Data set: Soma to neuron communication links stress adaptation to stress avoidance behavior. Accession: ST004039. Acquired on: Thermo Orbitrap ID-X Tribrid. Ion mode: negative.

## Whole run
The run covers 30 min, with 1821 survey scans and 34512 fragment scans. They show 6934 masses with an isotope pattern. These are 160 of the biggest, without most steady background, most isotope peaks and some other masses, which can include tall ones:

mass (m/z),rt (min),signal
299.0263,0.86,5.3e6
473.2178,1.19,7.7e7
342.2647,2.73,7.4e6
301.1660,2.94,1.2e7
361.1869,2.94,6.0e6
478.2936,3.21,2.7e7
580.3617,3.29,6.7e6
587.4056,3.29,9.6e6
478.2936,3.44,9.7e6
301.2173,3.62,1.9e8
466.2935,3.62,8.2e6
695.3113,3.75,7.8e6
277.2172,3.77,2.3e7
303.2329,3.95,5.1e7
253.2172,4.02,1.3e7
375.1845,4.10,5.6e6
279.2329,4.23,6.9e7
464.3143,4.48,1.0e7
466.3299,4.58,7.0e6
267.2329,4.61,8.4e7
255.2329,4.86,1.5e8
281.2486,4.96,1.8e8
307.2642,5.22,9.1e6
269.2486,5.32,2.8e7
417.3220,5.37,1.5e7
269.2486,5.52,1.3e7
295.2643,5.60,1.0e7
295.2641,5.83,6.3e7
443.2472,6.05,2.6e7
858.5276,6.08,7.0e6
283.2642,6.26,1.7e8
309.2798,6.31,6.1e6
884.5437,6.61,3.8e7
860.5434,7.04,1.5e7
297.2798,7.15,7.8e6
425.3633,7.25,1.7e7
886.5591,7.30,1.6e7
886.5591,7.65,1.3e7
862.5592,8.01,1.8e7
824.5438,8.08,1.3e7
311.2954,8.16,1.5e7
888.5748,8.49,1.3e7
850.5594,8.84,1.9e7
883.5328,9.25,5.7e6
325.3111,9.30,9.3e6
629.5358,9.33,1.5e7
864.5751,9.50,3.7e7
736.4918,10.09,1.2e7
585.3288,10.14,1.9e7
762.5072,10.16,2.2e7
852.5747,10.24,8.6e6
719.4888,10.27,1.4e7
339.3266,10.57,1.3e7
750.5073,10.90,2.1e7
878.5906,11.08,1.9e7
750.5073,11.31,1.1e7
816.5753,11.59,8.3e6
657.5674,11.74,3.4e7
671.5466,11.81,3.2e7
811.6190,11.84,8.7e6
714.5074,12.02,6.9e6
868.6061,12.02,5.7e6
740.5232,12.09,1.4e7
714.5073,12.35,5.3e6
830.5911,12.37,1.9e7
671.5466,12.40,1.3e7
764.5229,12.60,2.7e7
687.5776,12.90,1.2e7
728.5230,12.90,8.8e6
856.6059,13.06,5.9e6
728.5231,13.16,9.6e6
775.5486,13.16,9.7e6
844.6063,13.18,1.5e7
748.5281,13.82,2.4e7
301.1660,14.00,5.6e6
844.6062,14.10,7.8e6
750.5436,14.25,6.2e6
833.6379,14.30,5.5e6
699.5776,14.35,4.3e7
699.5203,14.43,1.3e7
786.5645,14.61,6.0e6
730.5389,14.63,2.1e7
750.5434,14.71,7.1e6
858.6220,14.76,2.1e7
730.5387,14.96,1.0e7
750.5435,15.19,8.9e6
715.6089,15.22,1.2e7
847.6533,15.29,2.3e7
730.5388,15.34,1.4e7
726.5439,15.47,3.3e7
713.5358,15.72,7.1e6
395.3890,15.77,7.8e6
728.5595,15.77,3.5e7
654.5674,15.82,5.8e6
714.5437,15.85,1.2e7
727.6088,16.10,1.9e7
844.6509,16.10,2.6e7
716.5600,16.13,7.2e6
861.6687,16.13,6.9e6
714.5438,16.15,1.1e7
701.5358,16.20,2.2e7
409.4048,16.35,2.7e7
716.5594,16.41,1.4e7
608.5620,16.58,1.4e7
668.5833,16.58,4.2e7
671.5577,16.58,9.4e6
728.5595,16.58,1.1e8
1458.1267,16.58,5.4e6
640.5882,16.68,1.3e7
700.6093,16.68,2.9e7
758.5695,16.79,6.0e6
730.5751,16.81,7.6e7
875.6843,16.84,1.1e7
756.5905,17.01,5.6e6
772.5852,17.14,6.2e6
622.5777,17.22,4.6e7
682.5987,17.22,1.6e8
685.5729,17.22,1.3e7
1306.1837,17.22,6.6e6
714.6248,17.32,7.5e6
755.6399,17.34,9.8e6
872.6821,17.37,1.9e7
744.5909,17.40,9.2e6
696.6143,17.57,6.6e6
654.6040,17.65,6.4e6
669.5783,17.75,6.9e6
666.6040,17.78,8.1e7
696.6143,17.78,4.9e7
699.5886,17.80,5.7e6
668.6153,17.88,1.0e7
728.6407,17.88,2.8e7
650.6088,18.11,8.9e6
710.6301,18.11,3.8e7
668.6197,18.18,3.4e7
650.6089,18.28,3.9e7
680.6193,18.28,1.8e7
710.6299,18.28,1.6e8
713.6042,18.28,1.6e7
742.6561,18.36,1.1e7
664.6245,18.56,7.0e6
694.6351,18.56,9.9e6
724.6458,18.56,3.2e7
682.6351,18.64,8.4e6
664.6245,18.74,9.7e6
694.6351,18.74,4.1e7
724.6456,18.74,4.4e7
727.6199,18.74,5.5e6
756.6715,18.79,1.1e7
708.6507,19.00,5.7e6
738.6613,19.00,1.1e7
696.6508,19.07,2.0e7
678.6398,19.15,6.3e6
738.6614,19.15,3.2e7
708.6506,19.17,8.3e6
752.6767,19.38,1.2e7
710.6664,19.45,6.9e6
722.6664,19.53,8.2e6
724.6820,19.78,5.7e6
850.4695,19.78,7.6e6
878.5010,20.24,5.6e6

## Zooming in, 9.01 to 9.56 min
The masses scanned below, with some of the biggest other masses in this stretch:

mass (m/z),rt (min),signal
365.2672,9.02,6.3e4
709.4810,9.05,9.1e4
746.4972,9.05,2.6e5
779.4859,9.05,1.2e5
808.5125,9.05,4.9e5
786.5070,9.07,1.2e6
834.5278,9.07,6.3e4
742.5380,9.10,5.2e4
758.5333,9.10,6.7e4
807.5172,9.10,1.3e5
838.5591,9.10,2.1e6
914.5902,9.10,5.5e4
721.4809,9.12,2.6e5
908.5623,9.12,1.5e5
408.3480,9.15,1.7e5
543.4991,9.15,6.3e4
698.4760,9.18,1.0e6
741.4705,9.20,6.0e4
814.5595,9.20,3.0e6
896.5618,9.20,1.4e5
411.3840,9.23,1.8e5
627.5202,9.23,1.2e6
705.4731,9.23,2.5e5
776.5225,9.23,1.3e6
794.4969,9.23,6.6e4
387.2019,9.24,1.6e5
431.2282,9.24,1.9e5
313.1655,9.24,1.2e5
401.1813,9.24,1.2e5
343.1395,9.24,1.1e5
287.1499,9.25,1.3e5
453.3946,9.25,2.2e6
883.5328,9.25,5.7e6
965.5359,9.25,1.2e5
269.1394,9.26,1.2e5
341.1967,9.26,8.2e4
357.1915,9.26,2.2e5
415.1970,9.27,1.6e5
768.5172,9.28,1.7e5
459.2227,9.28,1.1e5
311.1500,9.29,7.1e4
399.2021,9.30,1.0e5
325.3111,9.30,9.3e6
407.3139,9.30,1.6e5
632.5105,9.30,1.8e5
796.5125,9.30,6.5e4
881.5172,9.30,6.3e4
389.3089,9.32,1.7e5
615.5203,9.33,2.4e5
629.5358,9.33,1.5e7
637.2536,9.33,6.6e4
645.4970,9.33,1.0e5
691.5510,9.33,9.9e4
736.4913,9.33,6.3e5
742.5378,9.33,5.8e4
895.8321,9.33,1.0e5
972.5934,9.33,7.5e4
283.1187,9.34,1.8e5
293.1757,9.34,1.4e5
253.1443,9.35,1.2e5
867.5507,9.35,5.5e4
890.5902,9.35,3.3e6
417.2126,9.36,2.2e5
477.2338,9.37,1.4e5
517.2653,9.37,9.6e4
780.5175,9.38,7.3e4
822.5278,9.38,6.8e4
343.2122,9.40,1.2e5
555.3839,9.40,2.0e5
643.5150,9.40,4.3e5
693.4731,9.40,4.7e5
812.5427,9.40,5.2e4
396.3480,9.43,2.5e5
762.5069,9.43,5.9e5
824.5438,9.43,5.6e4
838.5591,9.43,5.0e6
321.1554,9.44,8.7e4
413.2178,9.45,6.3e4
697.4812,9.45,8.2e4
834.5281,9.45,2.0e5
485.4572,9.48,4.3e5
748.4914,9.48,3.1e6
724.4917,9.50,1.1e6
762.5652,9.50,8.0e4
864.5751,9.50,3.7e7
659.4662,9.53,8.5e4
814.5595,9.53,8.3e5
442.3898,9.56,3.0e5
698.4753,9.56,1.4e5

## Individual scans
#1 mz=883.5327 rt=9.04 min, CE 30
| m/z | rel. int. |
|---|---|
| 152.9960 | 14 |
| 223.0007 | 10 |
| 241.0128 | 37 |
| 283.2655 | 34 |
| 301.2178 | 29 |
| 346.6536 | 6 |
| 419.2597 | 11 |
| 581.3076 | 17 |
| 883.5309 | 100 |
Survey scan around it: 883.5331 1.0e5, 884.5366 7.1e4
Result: [M-H]- of PI 18:0_20:5, C47H81O13P (rule-based lipid annotation).
Peak formulas, by exact mass: m/z 883.5309 precursor; m/z 419.2597 C28H35O3-; m/z 301.2178 C20H29O2-; m/z 241.0128 C6H10O8P-; m/z 223.0007 C6H8O7P-; m/z 152.9960 C3H6O5P-

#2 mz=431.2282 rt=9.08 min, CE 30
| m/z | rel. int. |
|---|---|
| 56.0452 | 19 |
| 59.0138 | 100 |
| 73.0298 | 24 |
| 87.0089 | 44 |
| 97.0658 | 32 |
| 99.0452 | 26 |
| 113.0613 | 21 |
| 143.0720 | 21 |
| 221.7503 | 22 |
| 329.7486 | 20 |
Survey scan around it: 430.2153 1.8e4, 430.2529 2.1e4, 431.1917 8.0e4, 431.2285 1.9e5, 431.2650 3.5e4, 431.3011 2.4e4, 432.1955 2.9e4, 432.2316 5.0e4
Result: Ion formula C21H35O9-; adduct and structure open.
Peak formulas, by exact mass: m/z 143.0720 C7H11O3-; m/z 113.0613 C6H9O2-; m/z 99.0452 C5H7O2-; m/z 97.0658 C6H9O-; m/z 87.0089 C3H3O3-; m/z 73.0298 C3H5O2-; m/z 59.0138 C2H3O2-

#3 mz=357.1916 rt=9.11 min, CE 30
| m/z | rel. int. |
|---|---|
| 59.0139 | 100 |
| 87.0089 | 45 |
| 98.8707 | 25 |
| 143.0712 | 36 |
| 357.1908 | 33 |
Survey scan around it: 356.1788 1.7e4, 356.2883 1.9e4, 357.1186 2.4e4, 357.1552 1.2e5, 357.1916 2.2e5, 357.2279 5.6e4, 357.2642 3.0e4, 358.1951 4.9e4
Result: Ion formula C18H29O7-; adduct and structure open.
Peak formulas, by exact mass: m/z 357.1908 precursor; m/z 143.0712 C7H11O3-; m/z 87.0089 C3H3O3-; m/z 59.0139 C2H3O2-

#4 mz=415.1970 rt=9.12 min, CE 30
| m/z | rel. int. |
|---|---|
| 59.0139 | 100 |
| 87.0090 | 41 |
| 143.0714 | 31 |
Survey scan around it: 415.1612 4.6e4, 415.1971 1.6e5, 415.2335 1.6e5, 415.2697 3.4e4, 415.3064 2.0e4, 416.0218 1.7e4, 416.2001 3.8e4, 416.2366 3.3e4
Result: Ion formula probably C20H31O9-. The spectrum may be mixed.
Peak formulas, by exact mass: m/z 143.0714 C7H11O3-; m/z 87.0090 C3H3O3-; m/z 59.0139 C2H3O2-

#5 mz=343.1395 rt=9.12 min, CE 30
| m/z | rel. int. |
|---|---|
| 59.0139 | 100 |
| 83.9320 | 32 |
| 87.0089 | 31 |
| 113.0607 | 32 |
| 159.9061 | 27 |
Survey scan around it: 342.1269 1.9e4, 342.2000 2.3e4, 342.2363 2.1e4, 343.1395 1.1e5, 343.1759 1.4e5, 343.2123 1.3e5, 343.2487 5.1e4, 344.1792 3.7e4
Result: Ion formula probably C16H23O8-. The spectrum may be mixed.
Peak formulas, by exact mass: m/z 113.0607 C6H9O2-; m/z 87.0089 C3H3O3-; m/z 59.0139 C2H3O2-

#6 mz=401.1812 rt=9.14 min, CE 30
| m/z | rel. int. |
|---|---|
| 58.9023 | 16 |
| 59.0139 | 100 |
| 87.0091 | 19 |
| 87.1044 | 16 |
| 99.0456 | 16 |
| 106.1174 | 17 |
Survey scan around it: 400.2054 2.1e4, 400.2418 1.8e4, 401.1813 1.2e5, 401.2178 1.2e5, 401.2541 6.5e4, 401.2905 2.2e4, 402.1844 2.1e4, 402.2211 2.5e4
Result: Ion formula probably C19H29O9-. The spectrum may be mixed.
Peak formulas, by exact mass: m/z 99.0456 C5H7O2-; m/z 87.0091 C3H3O3-; m/z 59.0139 C2H3O2-

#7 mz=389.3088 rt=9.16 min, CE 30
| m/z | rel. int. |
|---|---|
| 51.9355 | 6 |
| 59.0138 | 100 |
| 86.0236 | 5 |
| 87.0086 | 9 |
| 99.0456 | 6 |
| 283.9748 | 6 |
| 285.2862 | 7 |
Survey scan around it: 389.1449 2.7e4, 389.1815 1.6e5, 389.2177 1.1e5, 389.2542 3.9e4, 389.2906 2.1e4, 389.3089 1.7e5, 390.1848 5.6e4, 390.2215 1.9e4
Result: Candidate ion formulas, none certain: C22H45O3S- 0.27. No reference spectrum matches. The spectrum may be mixed.

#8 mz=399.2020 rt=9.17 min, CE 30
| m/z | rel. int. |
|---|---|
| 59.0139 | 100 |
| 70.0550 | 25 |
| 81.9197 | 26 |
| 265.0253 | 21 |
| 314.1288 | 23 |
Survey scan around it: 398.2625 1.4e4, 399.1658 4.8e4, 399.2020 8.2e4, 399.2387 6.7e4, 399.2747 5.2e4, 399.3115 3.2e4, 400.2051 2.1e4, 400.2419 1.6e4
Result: Ion formula probably C20H31O8-. The spectrum may be mixed.
Peak formulas, by exact mass: m/z 59.0139 C2H3O2-

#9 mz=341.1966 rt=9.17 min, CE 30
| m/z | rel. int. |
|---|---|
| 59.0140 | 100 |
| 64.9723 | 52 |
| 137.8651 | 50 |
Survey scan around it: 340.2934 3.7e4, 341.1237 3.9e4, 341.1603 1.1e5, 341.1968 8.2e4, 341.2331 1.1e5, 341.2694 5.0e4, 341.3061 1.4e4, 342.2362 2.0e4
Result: Ion formula C18H29O6-; adduct and structure open. The spectrum may be mixed.

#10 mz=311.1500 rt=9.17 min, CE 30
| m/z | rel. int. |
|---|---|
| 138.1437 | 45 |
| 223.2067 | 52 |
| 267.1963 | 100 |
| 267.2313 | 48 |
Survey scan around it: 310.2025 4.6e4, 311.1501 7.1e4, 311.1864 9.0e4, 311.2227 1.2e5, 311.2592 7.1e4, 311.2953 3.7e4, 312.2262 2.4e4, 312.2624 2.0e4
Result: Ion formula probably C16H23O6-. Another ion of the same compound would help confirm this. The spectrum may be mixed.

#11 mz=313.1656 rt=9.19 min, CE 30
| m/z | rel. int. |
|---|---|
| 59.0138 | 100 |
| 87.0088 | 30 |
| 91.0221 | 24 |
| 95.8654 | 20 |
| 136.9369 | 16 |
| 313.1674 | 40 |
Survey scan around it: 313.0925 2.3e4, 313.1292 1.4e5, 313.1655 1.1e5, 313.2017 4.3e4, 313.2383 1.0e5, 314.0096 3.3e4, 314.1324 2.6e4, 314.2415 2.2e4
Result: Ion formula probably C16H25O6-. The spectrum may be mixed.
Peak formulas, by exact mass: m/z 313.1674 precursor; m/z 87.0088 C3H3O3-; m/z 59.0138 C2H3O2-

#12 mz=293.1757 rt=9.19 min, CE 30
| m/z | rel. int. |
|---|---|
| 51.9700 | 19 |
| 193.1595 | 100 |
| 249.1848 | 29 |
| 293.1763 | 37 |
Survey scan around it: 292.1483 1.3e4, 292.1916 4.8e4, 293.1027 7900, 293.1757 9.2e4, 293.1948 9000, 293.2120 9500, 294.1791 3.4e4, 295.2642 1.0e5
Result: Ion C17H25O4-, likely [M-H]- of C17H26O4; structure open.
Peak formulas, by exact mass: m/z 293.1763 precursor; m/z 193.1595 C13H21O- (C4H4O3 lost)

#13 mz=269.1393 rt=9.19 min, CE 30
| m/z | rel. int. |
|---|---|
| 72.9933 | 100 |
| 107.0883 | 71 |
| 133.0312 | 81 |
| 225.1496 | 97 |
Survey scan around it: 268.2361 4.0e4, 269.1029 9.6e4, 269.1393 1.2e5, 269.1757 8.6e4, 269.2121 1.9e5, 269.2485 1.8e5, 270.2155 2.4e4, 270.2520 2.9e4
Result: Ion formula probably C14H21O5-. The spectrum may be mixed.
Peak formulas, by exact mass: m/z 225.1496 C13H21O3- (CO2 lost); m/z 72.9933 C2HO3- (C12H20O2 lost)

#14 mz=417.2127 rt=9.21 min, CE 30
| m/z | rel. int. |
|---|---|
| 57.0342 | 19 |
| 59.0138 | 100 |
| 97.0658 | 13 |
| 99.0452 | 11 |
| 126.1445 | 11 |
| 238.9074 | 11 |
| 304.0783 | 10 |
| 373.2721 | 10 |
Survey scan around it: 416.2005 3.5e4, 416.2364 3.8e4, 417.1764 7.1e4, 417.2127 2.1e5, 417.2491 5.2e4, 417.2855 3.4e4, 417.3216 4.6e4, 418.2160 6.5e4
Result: Ion formula C20H33O9-; adduct and structure open. A better scan would help confirm this. The spectrum may be mixed.
Peak formulas, by exact mass: m/z 99.0452 C5H7O2-; m/z 97.0658 C6H9O-; m/z 59.0138 C2H3O2-; m/z 57.0342 C3H5O-

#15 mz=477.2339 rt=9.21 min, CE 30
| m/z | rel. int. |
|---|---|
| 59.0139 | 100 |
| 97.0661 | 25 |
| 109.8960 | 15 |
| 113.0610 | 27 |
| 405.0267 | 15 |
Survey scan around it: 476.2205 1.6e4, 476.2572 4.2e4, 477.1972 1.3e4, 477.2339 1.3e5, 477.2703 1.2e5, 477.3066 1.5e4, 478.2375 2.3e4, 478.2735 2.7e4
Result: Ion formula probably C22H37O11-. The spectrum may be mixed.
Peak formulas, by exact mass: m/z 113.0610 C6H9O2-; m/z 97.0661 C6H9O-; m/z 59.0139 C2H3O2-

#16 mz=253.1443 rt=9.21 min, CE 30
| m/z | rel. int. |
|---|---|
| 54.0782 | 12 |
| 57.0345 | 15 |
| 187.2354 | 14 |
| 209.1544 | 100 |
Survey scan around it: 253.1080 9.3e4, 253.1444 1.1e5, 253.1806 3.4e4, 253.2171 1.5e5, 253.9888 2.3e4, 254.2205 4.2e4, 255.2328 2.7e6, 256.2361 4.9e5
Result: Ion C14H21O4-, likely [M-H]- of C14H22O4; structure open.
Peak formulas, by exact mass: m/z 209.1544 C13H21O2- (CO2 lost); m/z 57.0345 C3H5O- (C11H16O3 lost)
Possible structures for C14H22O4 [M-H]- (probability): C=C1C(=O)OC(CCCCCCCC)C1C(=O)O, p=0.32; something else, p=0.68

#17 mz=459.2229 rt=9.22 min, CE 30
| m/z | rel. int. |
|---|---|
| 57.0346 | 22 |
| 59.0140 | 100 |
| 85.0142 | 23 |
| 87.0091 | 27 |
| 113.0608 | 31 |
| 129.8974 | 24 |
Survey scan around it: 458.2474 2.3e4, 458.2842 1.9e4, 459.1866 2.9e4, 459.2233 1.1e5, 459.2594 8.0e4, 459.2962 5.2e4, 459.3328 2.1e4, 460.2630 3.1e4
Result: Ion formula probably C22H35O10-. Another ion of the same compound would help confirm this. The spectrum may be mixed.
Peak formulas, by exact mass: m/z 113.0608 C6H9O2-; m/z 87.0091 C3H3O3-; m/z 59.0140 C2H3O2-; m/z 57.0346 C3H5O-

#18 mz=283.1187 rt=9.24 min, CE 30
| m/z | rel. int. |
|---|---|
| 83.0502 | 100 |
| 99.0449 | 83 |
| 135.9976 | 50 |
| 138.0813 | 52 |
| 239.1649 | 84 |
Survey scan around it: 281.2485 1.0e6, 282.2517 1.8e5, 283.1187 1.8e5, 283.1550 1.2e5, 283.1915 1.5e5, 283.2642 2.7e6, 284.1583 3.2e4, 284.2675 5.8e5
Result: Ion formula C14H19O6-; adduct and structure open. A better scan would help confirm this. The spectrum may be mixed.

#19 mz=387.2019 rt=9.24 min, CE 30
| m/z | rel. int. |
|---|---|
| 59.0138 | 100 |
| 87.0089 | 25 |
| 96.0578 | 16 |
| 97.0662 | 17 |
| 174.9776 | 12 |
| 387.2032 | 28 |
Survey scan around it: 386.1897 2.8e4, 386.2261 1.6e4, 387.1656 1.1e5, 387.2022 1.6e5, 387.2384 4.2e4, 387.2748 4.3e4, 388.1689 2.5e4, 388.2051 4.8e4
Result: Ion formula probably C19H31O8-. The spectrum may be mixed.
Peak formulas, by exact mass: m/z 387.2032 precursor; m/z 97.0662 C6H9O-; m/z 87.0089 C3H3O3-; m/z 59.0138 C2H3O2-

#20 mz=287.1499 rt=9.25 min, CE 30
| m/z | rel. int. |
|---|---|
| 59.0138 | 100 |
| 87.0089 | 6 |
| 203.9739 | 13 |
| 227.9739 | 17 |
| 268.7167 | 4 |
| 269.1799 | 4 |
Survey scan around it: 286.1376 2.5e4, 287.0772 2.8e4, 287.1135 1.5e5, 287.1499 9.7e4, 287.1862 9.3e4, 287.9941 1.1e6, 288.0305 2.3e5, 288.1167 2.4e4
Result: Ion formula probably C14H23O6-. The spectrum may be mixed.
Peak formulas, by exact mass: m/z 87.0089 C3H3O3-; m/z 59.0138 C2H3O2-

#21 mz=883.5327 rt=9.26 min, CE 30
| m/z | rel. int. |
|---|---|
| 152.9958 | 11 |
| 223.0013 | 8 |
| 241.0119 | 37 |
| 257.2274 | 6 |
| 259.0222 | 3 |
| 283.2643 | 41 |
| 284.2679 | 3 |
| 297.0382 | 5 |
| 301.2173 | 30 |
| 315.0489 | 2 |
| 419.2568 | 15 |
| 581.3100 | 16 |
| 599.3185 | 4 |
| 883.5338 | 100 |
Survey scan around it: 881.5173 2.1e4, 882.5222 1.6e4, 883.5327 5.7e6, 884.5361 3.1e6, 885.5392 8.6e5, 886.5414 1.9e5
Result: PI 18:0_20:5, C47H81O13P, [M-H]-; phosphatidylinositol by its class-specific fragments.
Peak formulas, by exact mass: m/z 883.5338 precursor; m/z 599.3185 C27H52O12P-; m/z 581.3100 C27H50O11P-; m/z 419.2568 C21H40O6P-; m/z 315.0489 C9H16O10P-; m/z 301.2173 C20H29O2-; m/z 297.0382 C9H14O9P-; m/z 283.2643 C18H35O2-; m/z 259.0222 C6H12O9P-; m/z 257.2274 C19H29-; m/z 241.0119 C6H10O8P-; m/z 223.0013 C6H8O7P-; m/z 152.9958 C3H6O5P-

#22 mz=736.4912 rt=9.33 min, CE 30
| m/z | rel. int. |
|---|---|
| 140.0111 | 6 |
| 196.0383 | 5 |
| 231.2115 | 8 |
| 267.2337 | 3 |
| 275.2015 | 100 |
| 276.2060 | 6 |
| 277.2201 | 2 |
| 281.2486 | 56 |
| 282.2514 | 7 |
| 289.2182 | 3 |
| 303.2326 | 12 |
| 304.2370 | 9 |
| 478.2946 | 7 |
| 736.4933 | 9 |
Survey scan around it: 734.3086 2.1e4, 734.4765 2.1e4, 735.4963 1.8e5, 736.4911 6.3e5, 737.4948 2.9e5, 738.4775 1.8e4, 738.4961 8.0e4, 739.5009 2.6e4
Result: [M-H]- of PE 18:1_18:4, C41H72NO8P (rule-based lipid annotation).
Peak formulas, by exact mass: m/z 736.4933 precursor; m/z 478.2946 C23H45NO7P-; m/z 303.2326 C20H31O2-; m/z 281.2486 C18H33O2-; m/z 275.2015 C18H27O2-; m/z 231.2115 C17H27-; m/z 196.0383 C5H11NO5P-; m/z 140.0111 C2H7NO4P-

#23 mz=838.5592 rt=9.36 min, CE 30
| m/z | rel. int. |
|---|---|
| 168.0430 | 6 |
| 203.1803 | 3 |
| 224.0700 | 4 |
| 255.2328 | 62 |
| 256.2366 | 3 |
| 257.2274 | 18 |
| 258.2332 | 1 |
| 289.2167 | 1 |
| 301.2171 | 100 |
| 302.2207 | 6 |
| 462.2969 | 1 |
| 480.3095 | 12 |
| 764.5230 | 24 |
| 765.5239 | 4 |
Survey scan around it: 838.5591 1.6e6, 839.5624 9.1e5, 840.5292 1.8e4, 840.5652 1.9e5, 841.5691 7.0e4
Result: Level 3: PC 16:0_20:5 | C44H78NO8P | [M+CH3COO]-.
Peak formulas, by exact mass: m/z 764.5230 C43H75NO8P- (C3H6O2 lost); m/z 480.3095 C23H47NO7P-; m/z 301.2171 C20H29O2-; m/z 257.2274 C19H29-; m/z 255.2328 C16H31O2-; m/z 224.0700 C7H15NO5P-; m/z 168.0430 C4H11NO4P-

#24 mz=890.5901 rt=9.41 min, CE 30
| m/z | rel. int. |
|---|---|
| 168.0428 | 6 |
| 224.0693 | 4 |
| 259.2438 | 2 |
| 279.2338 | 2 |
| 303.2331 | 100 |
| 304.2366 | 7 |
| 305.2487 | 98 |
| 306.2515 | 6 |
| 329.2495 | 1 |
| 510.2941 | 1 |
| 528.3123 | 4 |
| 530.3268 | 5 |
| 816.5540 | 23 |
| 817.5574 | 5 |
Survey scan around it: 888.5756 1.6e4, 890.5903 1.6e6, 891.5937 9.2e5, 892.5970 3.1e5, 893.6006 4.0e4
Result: The fragments point to phosphatidylcholine: PC 20:3_20:4, C48H82NO8P, [M+CH3COO]-.
Peak formulas, by exact mass: m/z 816.5540 C47H79NO8P- (C3H6O2 lost); m/z 530.3268 C27H49NO7P-; m/z 305.2487 C20H33O2-; m/z 303.2331 C20H31O2-; m/z 168.0428 C4H11NO4P-

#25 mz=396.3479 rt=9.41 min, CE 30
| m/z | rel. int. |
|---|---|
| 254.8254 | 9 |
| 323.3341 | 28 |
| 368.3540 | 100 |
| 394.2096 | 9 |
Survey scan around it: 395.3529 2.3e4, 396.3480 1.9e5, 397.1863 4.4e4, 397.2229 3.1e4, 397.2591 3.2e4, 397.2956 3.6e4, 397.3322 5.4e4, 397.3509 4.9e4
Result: Ion formula C24H46NO3-; adduct and structure open.
Peak formulas, by exact mass: m/z 368.3540 C23H46NO2- (CO lost)

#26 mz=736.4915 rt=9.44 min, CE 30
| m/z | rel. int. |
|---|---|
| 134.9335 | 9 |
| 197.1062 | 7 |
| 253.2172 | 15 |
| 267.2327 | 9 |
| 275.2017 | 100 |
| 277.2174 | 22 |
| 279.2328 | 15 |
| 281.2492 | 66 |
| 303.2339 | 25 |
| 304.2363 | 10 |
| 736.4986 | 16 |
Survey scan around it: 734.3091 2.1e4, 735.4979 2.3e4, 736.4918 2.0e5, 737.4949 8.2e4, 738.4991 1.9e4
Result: Ion C41H71NO8P-, likely [M-H]- of C41H72NO8P; structure open. Likely class: Glycerophospholipids.
Peak formulas, by exact mass: m/z 736.4986 precursor; m/z 303.2339 C20H31O2-; m/z 281.2492 C18H33O2-; m/z 279.2328 C18H31O2-; m/z 277.2174 C18H29O2-; m/z 275.2017 C18H27O2-; m/z 267.2327 C17H31O2-; m/z 253.2172 C16H29O2-

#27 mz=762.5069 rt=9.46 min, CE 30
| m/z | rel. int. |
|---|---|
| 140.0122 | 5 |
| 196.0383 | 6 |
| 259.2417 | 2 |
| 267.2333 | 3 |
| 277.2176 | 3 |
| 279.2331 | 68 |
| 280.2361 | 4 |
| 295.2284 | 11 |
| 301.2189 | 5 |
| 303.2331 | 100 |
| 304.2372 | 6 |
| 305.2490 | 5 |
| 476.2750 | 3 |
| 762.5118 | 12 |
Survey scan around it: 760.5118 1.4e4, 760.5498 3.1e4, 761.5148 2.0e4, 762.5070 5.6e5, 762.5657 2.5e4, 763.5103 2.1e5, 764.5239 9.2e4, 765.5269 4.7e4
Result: Fragments are those of a phosphatidylethanolamine. Mass fits PE 18:2_20:4, C43H74NO8P, as [M-H]-.
Peak formulas, by exact mass: m/z 762.5118 precursor; m/z 305.2490 C20H33O2-; m/z 303.2331 C20H31O2-; m/z 295.2284 C18H31O3-; m/z 279.2331 C18H31O2-; m/z 196.0383 C5H11NO5P-; m/z 140.0122 C2H7NO4P-

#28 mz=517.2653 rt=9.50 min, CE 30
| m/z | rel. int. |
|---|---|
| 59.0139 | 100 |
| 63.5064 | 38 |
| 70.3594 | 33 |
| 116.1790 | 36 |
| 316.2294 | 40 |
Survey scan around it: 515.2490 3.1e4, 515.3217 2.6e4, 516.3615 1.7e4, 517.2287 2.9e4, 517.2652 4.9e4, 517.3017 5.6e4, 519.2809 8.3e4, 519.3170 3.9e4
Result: Ion formula probably C25H41O11-. Another ion of the same compound would help confirm this. The spectrum may be mixed.

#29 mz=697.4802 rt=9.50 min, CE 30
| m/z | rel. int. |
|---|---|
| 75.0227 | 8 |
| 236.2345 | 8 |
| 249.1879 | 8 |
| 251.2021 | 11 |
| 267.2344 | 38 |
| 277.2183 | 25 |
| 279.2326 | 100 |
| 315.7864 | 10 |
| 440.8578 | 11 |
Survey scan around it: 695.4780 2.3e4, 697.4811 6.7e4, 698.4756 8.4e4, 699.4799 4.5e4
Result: [M-H]- of C39H71O8P; a weak lead is CCCCCC=CCC=CCCCCCCCC(=O)OC(COC(=O)CCCCCCCC=CCCCCCCC)COP(=O)(O)OC or something close to it. Likely class: Glycerophospholipids. A better scan would help confirm this.
Peak formulas, by exact mass: m/z 279.2326 C18H31O2-; m/z 277.2183 C18H29O2-; m/z 251.2021 C16H27O2-
Possible structures for C39H71O8P [M-H]- (probability): CCCCCC=CCC=CCCCCCCCC(=O)OC(COC(=O)CCCCCCCC=CCCCCCCC)COP(=O)(O)OC, p=0.33; CCC=CCC=CCC=CCCCCCCCCCC(=O)OC(COC(=O)CCCCCCCCCCCCCC)COP(=O)(O)OC, p=0.09; CCC=CCC=CCC=CCCCCCCCC(=O)OC(COC(=O)CCCCCCCCCCCCCCC)COP(=O)(O)OCC, p=0.06; something else, p=0.52

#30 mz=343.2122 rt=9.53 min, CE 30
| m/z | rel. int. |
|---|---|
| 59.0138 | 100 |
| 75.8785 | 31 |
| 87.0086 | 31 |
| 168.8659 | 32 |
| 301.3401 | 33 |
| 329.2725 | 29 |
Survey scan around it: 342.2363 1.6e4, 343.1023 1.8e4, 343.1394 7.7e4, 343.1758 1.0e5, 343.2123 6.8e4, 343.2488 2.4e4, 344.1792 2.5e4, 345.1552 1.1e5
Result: Ion formula probably C18H31O6-. The spectrum may be mixed.
Peak formulas, by exact mass: m/z 87.0086 C3H3O3-; m/z 59.0138 C2H3O2-

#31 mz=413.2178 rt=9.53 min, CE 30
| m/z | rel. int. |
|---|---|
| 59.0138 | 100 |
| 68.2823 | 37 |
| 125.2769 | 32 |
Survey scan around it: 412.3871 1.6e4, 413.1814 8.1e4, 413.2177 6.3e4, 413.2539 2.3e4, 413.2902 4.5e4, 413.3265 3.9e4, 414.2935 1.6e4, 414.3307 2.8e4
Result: Ion C21H33O8-, likely [M+HCOO]- of C20H32O6; structure open. A better scan would help confirm this. The spectrum may be mixed.
Peak formulas, by exact mass: m/z 59.0138 C2H3O2-
Possible structures for C20H32O6 [M+HCOO]- (probability): Platenolide A, CCC1CC(C)C(=O)C=CC=CCC(C)OC(=O)CC(O)C(OC)C1O, p=0.21; something else, p=0.79

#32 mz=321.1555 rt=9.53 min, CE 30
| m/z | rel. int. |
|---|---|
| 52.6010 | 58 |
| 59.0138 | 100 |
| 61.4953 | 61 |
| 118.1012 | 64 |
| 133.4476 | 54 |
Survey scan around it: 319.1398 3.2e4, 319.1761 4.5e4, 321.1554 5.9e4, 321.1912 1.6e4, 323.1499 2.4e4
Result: Ion formula probably C14H25O8-. A better scan would help confirm this. Much of the strong signal is not assigned to this ion.

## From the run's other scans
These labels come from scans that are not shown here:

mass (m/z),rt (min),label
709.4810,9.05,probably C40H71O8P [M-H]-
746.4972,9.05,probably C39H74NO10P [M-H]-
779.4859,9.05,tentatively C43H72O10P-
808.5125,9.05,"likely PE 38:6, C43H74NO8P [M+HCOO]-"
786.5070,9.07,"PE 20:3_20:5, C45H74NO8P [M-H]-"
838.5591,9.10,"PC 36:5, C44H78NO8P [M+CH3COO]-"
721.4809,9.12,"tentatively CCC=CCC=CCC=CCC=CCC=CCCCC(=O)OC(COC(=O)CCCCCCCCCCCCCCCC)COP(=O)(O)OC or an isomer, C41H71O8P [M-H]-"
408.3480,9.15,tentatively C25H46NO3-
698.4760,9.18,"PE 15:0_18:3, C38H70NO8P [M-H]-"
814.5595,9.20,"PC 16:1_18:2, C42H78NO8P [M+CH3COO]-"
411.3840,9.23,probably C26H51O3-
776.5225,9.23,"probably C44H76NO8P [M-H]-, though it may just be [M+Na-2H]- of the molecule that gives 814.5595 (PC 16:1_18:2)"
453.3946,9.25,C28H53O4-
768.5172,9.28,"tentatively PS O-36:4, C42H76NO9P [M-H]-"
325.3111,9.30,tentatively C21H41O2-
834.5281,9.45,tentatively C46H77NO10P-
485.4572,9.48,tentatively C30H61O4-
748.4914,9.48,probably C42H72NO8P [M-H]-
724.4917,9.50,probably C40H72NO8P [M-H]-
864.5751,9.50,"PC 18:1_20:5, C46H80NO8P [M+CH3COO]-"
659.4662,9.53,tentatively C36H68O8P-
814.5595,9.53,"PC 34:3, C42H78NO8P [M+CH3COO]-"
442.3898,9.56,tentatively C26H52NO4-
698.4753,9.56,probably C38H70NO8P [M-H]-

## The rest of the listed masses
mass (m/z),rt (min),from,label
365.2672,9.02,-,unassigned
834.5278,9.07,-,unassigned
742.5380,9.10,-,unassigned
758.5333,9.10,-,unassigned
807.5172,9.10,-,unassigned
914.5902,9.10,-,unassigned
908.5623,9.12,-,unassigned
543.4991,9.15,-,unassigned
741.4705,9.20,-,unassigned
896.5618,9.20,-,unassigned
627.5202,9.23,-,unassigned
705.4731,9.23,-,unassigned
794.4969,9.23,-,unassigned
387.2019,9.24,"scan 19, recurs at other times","tentatively C19H31O8- (the spectrum may be mixed) (perhaps background, or a peak's tail)"
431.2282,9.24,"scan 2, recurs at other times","C21H35O9- (perhaps background, or a peak's tail)"
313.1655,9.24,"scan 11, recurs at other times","tentatively C16H25O6- (the spectrum may be mixed) (perhaps background, or a peak's tail)"
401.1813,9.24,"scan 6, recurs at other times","tentatively C19H29O9- (the spectrum may be mixed) (perhaps background, or a peak's tail)"
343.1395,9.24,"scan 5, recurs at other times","tentatively C16H23O8- (the spectrum may be mixed) (perhaps background, or a peak's tail)"
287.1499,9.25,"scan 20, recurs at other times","tentatively C14H23O6- (the spectrum may be mixed) (perhaps background, or a peak's tail)"
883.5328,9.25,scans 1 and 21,"PI 18:0_20:5, C47H81O13P [M-H]-"
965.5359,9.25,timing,probably [M-H+CH3COONa]- of the molecule that gives 883.5328 (PI 18:0_20:5)
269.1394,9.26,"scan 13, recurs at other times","tentatively C14H21O5- (the spectrum may be mixed) (perhaps background, or a peak's tail)"
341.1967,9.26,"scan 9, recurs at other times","probably C18H29O6- (the spectrum may be mixed) (perhaps background, or a peak's tail)"
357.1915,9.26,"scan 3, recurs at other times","C18H29O7- (perhaps background, or a peak's tail)"
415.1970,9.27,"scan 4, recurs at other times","tentatively C20H31O9- (the spectrum may be mixed) (perhaps background, or a peak's tail)"
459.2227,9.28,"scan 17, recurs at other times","tentatively C22H35O10- (the spectrum may be mixed) (perhaps background, or a peak's tail)"
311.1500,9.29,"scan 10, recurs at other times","tentatively C16H23O6- (the spectrum may be mixed) (perhaps background, or a peak's tail)"
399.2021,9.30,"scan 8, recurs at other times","tentatively C20H31O8- (the spectrum may be mixed) (perhaps background, or a peak's tail)"
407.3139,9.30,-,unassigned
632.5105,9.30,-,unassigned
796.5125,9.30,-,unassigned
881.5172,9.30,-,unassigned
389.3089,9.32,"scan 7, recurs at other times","unassigned (perhaps background, or a peak's tail)"
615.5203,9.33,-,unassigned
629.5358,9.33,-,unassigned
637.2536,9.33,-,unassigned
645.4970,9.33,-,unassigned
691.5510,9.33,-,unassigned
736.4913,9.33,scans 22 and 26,"PE 18:1_18:4, C41H72NO8P [M-H]-"
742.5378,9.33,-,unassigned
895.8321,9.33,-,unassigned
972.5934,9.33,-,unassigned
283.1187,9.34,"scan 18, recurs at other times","probably C14H19O6- (the spectrum may be mixed) (perhaps background, or a peak's tail)"
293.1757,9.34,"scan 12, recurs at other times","probably C17H26O4 [M-H]- (perhaps background, or a peak's tail)"
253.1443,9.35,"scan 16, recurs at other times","probably C14H22O4 [M-H]- (perhaps background, or a peak's tail)"
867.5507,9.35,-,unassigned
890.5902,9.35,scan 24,"PC 20:3_20:4, C48H82NO8P [M+CH3COO]-"
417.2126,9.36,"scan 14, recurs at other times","probably C20H33O9- (the spectrum may be mixed) (perhaps background, or a peak's tail)"
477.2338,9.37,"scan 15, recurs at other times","tentatively C22H37O11- (the spectrum may be mixed) (perhaps background, or a peak's tail)"
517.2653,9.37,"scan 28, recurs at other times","tentatively C25H41O11- (the spectrum may be mixed) (perhaps background, or a peak's tail)"
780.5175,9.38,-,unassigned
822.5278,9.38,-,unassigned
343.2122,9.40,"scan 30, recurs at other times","tentatively C18H31O6- (the spectrum may be mixed) (perhaps background, or a peak's tail)"
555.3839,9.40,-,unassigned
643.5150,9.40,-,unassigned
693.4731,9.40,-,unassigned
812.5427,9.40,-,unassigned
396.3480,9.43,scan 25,C24H46NO3-
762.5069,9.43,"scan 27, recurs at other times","PE 18:2_20:4, C43H74NO8P [M-H]- (perhaps background, or a peak's tail)"
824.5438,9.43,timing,probably [M+HCOO]- of the molecule that gives 838.5591 (PC 16:0_20:5)
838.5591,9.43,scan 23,"PC 16:0_20:5, C44H78NO8P [M+CH3COO]-"
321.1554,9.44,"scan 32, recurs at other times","tentatively C14H25O8- (the spectrum may be mixed) (perhaps background, or a peak's tail)"
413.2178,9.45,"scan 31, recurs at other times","probably C20H32O6 [M+HCOO]- (the spectrum may be mixed) (perhaps background, or a peak's tail)"
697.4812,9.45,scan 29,"tentatively CCCCCC=CCC=CCCCCCCCC(=O)OC(COC(=O)CCCCCCCC=CCCCCCCC)COP(=O)(O)OC or an isomer, C39H71O8P [M-H]-"
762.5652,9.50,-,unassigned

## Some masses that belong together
- At 9.25 min, 2 masses probably come from one molecule, PI 18:0_20:5 (C47H81O13P): 883.5328 [M-H]- and 965.5359 [M-H+CH3COONa]-.
- At 9.43 min, 2 masses probably come from one molecule, PC 16:0_20:5 (C44H78NO8P): 838.5591 [M+CH3COO]- and 824.5438 [M+HCOO]-.